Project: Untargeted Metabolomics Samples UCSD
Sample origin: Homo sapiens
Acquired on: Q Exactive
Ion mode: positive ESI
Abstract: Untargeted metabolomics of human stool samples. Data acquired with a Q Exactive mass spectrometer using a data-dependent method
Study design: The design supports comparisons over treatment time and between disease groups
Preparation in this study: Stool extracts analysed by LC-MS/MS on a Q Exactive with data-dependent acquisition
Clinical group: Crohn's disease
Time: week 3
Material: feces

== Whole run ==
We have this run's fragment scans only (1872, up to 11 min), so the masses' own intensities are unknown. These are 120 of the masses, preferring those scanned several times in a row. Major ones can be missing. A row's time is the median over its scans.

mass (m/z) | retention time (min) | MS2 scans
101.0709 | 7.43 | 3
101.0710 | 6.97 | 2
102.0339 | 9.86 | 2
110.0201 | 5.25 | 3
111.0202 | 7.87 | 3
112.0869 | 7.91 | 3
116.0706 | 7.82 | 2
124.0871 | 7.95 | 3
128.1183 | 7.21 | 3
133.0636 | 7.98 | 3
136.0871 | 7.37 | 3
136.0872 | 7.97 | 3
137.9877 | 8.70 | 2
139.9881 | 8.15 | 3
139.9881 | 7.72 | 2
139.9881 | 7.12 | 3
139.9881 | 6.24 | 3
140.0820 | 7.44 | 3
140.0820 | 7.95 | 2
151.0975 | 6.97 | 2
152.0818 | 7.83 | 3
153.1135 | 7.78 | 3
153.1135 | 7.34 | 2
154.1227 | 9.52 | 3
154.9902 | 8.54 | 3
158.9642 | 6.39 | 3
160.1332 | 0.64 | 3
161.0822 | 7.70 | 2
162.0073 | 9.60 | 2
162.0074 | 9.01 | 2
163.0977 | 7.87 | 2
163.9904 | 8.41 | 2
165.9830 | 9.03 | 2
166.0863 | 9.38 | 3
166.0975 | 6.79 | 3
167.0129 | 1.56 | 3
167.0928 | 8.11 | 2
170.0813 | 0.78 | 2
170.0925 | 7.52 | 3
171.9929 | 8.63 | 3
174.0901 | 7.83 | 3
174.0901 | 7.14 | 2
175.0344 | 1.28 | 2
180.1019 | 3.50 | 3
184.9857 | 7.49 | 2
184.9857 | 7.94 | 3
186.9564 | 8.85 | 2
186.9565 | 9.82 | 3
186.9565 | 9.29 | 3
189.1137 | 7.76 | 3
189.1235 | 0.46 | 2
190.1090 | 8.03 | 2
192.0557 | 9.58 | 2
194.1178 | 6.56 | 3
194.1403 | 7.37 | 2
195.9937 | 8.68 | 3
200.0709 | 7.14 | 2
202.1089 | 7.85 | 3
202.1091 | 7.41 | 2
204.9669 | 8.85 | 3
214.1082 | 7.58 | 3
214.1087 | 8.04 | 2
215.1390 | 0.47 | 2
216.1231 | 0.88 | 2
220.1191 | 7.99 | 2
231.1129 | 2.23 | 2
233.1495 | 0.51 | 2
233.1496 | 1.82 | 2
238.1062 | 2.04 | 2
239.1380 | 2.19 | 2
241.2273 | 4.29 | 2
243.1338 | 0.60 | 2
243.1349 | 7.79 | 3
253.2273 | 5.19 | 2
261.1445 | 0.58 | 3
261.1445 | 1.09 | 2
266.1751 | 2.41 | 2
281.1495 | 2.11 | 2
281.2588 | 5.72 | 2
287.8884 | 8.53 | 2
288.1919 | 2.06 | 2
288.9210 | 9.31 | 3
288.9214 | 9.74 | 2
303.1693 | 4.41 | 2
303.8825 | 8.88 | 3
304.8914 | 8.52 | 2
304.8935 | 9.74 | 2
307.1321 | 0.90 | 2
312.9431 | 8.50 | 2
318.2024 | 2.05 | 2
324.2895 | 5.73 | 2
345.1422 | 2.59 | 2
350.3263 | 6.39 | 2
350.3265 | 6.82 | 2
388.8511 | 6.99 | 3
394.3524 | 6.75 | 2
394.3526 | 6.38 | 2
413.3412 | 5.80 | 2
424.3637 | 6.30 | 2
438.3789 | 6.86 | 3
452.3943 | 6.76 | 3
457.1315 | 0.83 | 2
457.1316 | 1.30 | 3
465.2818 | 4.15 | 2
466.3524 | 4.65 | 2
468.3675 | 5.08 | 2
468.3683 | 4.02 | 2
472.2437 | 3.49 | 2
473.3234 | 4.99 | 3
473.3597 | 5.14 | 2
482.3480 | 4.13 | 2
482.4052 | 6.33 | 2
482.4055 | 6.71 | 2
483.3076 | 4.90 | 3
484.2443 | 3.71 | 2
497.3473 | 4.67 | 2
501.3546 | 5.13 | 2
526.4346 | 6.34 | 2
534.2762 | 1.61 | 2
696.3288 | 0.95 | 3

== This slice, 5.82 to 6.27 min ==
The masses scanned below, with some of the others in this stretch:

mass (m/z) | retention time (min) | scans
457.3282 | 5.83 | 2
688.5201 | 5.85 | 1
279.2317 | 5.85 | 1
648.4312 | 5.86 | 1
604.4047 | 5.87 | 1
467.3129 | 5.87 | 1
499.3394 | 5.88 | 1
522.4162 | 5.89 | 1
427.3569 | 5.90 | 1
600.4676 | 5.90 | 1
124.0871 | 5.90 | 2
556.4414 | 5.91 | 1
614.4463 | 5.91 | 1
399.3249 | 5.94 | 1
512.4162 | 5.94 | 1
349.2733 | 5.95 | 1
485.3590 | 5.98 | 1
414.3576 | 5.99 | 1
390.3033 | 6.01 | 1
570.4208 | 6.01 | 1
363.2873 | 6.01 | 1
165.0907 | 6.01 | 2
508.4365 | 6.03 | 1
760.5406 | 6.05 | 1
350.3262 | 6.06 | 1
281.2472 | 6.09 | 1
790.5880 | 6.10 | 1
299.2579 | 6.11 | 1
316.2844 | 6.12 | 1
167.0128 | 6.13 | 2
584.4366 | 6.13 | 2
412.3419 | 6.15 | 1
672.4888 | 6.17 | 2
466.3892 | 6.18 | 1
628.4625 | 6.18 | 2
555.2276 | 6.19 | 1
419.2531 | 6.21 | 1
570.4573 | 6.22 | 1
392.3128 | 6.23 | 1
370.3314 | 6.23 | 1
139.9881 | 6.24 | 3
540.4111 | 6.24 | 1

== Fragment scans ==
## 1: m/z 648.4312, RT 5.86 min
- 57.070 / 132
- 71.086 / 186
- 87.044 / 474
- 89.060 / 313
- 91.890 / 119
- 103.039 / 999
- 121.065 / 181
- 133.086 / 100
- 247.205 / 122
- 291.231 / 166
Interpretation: Likely formula C33H58O11 ([M+NH4]+, ion C33H62NO11+). Estimated probability 0.96.
Candidates for C33H58O11 [M+NH4]+, with the chance of each: CCCCCCCCCc1ccc(OCCOCCOCCOCCOCCOCCOCCOCCOCC(=O)O)cc1 (in silico): 0.11; CCC(C)CCC(CC)c1ccc(OCCOCCOCCOCCOCCOCCOCCOCCOCC(=O)O)cc1: 0.05; other: 0.84
Assigned peaks: 57.070: C4H9+; 71.086: C5H11+; 87.044: C4H7O2+; 89.060: C4H9O2+; 103.039: C4H7O3+; 121.065: C8H9O+; 133.086: C6H13O3+; 247.205: C17H27O+; 291.231: C19H31O2+

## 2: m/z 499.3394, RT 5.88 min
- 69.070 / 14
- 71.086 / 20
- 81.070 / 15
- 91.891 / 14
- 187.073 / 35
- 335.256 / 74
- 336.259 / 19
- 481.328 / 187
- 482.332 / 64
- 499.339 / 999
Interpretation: Likely formula C29H48O5 ([M+Na]+, ion C29H48NaO5+). Estimated probability 0.93. Likely class: Prenol lipids.
Candidates for C29H48O5 [M+Na]+, with the chance of each: CC1=C(C)C(=O)C(CCC(C)(O)CCCC(C)CCCC(C)CCCC(C)C(=O)O)=C(C)C1=O: 0.21; Cc1c(C)c2c(c(C)c1O)CCC(C)(CCCC(C)CCCC(C)(O)CCCC(C)C(=O)O)O2 (in silico): 0.09; other: 0.70
Assigned peaks: 69.070: C5H9+; 71.086: C5H11+; 81.070: C6H9+; 187.073: C10H12NaO2+; 335.256: C19H36NaO3+; 481.328: C29H46NaO4+ loss of H2O; 499.339: C29H48NaO5+ (precursor)

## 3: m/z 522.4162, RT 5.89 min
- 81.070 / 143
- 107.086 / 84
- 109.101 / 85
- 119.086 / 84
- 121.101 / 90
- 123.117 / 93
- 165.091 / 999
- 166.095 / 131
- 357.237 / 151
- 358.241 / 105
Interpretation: Ranked ion formulas (unconfirmed): C31H56NO5+ 0.53. If C31H56NO5+: assigned product ions: 165.091 C10H13O2+, 123.117 C9H15+, 121.101 C9H13+, 119.086 C9H11+, 109.101 C8H13+, 107.086 C8H11+, 81.070 C6H9+. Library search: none.

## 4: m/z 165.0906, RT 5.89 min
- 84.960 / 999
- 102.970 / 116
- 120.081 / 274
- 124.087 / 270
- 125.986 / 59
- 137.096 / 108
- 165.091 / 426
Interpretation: Mass differences fit CO to 137.096. Small ions: 137.096 C9H13O+, 124.087 C6H10N3+, 120.081 C8H10N+. Formula: undetermined. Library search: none.

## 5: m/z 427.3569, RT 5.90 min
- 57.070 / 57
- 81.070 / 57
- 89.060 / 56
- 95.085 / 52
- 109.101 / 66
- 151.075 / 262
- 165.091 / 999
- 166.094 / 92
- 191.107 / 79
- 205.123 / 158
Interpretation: Ion formula probably C29H47O2+. Estimated probability 0.79. Likely class: Prenol lipids.
Assigned peaks: 57.070: C4H9+; 81.070: C6H9+; 95.085: C7H11+; 109.101: C8H13+; 151.075: C9H11O2+; 165.091: C10H13O2+; 191.107: C12H15O2+; 205.123: C13H17O2+

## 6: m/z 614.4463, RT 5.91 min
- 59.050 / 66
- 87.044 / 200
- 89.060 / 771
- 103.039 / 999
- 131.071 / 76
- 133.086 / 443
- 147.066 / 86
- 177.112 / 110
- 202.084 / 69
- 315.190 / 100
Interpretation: Likely formula C30H60O11 ([M+NH4]+, ion C30H64NO11+). Estimated probability 0.96. Likely class: Carboxylic acids and derivatives.
Candidates for C30H60O11 [M+NH4]+, with the chance of each: CCCCCCCCCCCCOCCOCCOCCOCCOCCOCCOCCOCCOCC(=O)O: 0.10; CCCCCCCCOCCOCCOCCOCCOCCOCCOCCOCCOCC(=O)OC(C)(C)C: 0.08; other: 0.82
Assigned peaks: 59.050: C3H7O+; 87.044: C4H7O2+; 89.060: C4H9O2+; 103.039: C4H7O3+; 131.071: C6H11O3+; 133.086: C6H13O3+; 147.066: C6H11O4+; 177.112: C8H17O4+

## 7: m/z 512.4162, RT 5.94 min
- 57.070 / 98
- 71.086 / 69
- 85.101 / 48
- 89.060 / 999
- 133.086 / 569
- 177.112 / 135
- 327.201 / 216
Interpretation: Likely formula C26H54O8 ([M+NH4]+, ion C26H58NO8+). Estimated probability 0.95. Likely class: Organooxygen compounds.
Assigned peaks: 57.070: C4H9+; 71.086: C5H11+; 85.101: C6H13+; 89.060: C4H9O2+; 133.086: C6H13O3+; 177.112: C8H17O4+; 327.201: C14H31O8+

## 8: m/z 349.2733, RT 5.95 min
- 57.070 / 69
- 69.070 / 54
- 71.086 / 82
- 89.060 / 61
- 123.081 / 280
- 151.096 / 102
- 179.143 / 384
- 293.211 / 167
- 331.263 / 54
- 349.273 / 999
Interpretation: Composition C22H37O3+; not identified further. Estimated probability 0.98.
Assigned peaks: 57.070: C4H9+; 69.070: C5H9+; 71.086: C5H11+; 123.081: C8H11O+; 179.143: C12H19O+; 293.211: C18H29O3+ loss of C4H8; 331.263: C22H35O2+ loss of H2O; 349.273: C22H37O3+ (precursor)

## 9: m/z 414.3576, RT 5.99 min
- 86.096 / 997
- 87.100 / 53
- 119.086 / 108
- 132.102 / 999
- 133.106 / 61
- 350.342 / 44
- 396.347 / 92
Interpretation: Composition C24H48NO4+; not identified further. Estimated probability 1.00. Likely class: Carboxylic acids and derivatives.
Assigned peaks: 86.096: C5H12N+; 119.086: C9H11+; 132.102: C6H14NO2+; 350.342: C23H44NO+ loss of CH2O2 + H2O; 396.347: C24H46NO3+ loss of H2O

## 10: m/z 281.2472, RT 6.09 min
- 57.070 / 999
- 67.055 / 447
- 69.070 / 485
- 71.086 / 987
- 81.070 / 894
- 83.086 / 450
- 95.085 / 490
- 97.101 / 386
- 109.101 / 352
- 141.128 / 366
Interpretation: Composition C18H33O2+; not identified further. Estimated probability 1.00. Likely class: Fatty Acyls.
Assigned peaks: 57.070: C4H9+; 67.055: C5H7+; 69.070: C5H9+; 71.086: C5H11+; 81.070: C6H9+; 83.086: C6H11+; 95.085: C7H11+; 97.101: C7H13+; 109.101: C8H13+; 141.128: C9H17O+

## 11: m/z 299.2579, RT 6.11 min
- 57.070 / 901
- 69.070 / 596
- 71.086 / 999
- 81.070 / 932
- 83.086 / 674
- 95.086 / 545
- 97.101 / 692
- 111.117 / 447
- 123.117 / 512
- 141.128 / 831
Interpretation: Composition C18H35O3+; not identified further. Estimated probability 1.00. Likely class: Fatty Acyls.
Assigned peaks: 57.070: C4H9+; 69.070: C5H9+; 71.086: C5H11+; 81.070: C6H9+; 83.086: C6H11+; 95.086: C7H11+; 97.101: C7H13+; 111.117: C8H15+; 123.117: C9H15+; 141.128: C9H17O+

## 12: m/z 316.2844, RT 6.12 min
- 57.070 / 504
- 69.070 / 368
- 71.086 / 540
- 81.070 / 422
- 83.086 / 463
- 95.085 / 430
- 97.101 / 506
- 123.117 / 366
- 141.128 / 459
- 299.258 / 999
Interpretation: Composition C18H38NO3+; not identified further. Estimated probability 1.00. Likely class: Fatty Acyls.
Assigned peaks: 57.070: C4H9+; 69.070: C5H9+; 71.086: C5H11+; 81.070: C6H9+; 83.086: C6H11+; 95.085: C7H11+; 97.101: C7H13+; 123.117: C9H15+; 141.128: C9H17O+; 299.258: C18H35O3+ loss of NH3

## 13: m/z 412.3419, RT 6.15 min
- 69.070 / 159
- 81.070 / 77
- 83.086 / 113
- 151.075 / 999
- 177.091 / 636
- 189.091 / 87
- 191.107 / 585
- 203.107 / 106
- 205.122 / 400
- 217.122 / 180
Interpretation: Composition C24H46NO4+; not identified further. Estimated probability 0.99. Likely class: Carboxylic acids and derivatives.
Assigned peaks: 69.070: C5H9+; 81.070: C6H9+; 83.086: C6H11+; 151.075: C9H11O2+; 177.091: C11H13O2+; 189.091: C12H13O2+; 191.107: C12H15O2+; 203.107: C13H15O2+; 205.122: C13H17O2+; 217.122: C14H17O2+

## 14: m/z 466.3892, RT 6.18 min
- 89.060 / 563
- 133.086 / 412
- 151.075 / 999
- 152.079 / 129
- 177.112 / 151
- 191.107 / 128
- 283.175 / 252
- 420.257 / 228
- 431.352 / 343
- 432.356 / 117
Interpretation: Likely formula C28H48O4 ([M+NH4]+, ion C28H52NO4+). Estimated probability 0.98.
Candidates for C28H48O4 [M+NH4]+, with the chance of each: Cc1c(O)cc2c(c1C)OC(C)(CCCC(C)CCCC(C)(O)CCCC(C)(C)O)CC2 (in silico): 0.09; Cc1c(O)cc2c(c1C)OC(C)(CCCC(C)CCCC(C)CCCC(CO)CO)CC2 (in silico): 0.03; other: 0.88
Assigned peaks: 151.075: C9H11O2+; 191.107: C12H15O2+; 431.352: C28H47O3+ loss of H2O + NH3

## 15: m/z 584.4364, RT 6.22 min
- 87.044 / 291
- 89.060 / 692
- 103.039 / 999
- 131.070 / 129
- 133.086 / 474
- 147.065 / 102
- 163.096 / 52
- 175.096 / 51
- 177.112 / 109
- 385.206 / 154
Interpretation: Likely formula C29H58O10 ([M+NH4]+, ion C29H62NO10+). Estimated probability 0.98. Likely class: Carboxylic acids and derivatives.
Candidates for C29H58O10 [M+NH4]+, with the chance of each: CCCCCCCCCCCCCOCCOCCOCCOCCOCCOCCOCCOCC(=O)O: 0.24; other: 0.76
Assigned peaks: 87.044: C4H7O2+; 89.060: C4H9O2+; 103.039: C4H7O3+; 131.070: C6H11O3+; 133.086: C6H13O3+; 147.065: C6H11O4+; 163.096: C7H15O4+; 175.096: C8H15O4+; 177.112: C8H17O4+; 385.206: C16H33O10+

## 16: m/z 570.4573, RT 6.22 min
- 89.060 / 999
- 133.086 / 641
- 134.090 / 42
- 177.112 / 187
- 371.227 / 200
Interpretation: Likely formula C29H60O9 ([M+NH4]+, ion C29H64NO9+). Estimated probability 0.96. Likely class: Organooxygen compounds.
Candidates for C29H60O9 [M+NH4]+, with the chance of each: CCCCCCCCCCCC(C)OCCOCCOCCOCCOCCOCCOCCOCCO: 0.26; CCCCCCCCCCCCCOCCOCCOCCOCCOCCOCCOCCOCCO: 0.14; CCCCCCCCCCC(CC)OCCOCCOCCOCCOCCOCCOCCOCCO (in silico): 0.04; CCCCCCC(CCCCCC)OCCOCCOCCOCCOCCOCCOCCOCCO (in silico): 0.03; other: 0.53
Assigned peaks: 89.060: C4H9O2+; 133.086: C6H13O3+; 177.112: C8H17O4+; 371.227: C16H35O9+

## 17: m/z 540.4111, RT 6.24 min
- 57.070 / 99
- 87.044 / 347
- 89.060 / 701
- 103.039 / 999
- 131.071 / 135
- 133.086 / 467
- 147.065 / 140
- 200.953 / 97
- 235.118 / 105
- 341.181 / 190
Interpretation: Likely formula C27H54O9 ([M+NH4]+, ion C27H58NO9+). Estimated probability 0.91. Likely class: Carboxylic acids and derivatives.
Candidates for C27H54O9 [M+NH4]+, with the chance of each: CCCCCCCCCCCCCOCCOCCOCCOCCOCCOCCOCC(=O)O: 0.13; other: 0.87
Assigned peaks: 57.070: C4H9+; 87.044: C4H7O2+; 89.060: C4H9O2+; 103.039: C4H7O3+; 131.071: C6H11O3+; 133.086: C6H13O3+; 147.065: C6H11O4+; 235.118: C10H19O6+; 341.181: C14H29O9+

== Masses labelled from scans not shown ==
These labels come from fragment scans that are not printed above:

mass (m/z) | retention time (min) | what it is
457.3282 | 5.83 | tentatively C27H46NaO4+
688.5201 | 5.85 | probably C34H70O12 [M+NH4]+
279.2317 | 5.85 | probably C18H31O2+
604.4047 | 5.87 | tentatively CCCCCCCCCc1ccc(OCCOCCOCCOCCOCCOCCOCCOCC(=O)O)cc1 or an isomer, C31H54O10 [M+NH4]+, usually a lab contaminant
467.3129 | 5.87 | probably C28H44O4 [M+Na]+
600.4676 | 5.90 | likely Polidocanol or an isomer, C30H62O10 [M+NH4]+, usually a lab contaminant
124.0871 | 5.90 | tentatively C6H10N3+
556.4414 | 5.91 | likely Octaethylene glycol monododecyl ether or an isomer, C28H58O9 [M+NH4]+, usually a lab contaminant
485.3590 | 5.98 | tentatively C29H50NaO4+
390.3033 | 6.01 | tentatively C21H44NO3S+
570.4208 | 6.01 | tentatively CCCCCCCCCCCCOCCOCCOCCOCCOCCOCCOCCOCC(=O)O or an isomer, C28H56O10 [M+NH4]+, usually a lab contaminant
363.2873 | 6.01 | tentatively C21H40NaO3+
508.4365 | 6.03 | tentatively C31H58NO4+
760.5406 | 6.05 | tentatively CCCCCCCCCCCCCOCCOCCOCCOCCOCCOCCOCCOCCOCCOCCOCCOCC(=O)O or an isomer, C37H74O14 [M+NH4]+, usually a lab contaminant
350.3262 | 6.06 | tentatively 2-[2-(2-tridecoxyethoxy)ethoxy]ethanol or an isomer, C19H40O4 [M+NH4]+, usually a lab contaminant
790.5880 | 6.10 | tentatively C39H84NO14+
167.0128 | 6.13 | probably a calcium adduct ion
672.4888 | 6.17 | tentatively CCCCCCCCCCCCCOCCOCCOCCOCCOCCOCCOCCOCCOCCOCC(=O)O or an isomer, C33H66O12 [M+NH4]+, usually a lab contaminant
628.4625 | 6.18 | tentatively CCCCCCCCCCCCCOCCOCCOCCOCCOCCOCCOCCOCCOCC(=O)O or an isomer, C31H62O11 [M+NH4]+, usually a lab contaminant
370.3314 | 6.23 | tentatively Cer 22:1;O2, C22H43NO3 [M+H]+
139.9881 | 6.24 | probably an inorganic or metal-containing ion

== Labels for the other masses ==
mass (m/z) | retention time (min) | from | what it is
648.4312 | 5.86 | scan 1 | probably C33H58O11 [M+NH4]+
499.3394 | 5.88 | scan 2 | probably C29H48O5 [M+Na]+
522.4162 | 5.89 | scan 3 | unknown
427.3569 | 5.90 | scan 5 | tentatively C29H47O2+
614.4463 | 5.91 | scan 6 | probably C30H60O11 [M+NH4]+
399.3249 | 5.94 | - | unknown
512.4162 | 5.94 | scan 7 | probably C26H54O8 [M+NH4]+, in a PEG-type series, so probably a contaminant
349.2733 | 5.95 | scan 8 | C22H37O3+
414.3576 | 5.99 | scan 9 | C24H48NO4+
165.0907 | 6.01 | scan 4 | unknown
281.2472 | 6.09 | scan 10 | C18H33O2+
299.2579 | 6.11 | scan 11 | C18H35O3+
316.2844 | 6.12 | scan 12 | C18H38NO3+
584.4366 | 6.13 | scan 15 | probably C29H58O10 [M+NH4]+, in a PEG-type series, so probably a contaminant
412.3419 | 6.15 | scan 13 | C24H46NO4+
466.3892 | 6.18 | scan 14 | probably C28H48O4 [M+NH4]+
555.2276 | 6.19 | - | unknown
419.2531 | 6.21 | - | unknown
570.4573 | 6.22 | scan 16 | probably C29H60O9 [M+NH4]+
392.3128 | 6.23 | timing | probably [M+Na]+ of the molecule that gives 370.3314 (tentatively Cer 22:1;O2)
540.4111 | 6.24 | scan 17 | probably C27H54O9 [M+NH4]+, in a PEG-type series, so probably a contaminant

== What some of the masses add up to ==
- At 6.23 min, 2 masses probably come from one molecule, tentatively Cer 22:1;O2 (C22H43NO3): 370.3314 [M+H]+ and 392.3128 [M+Na]+.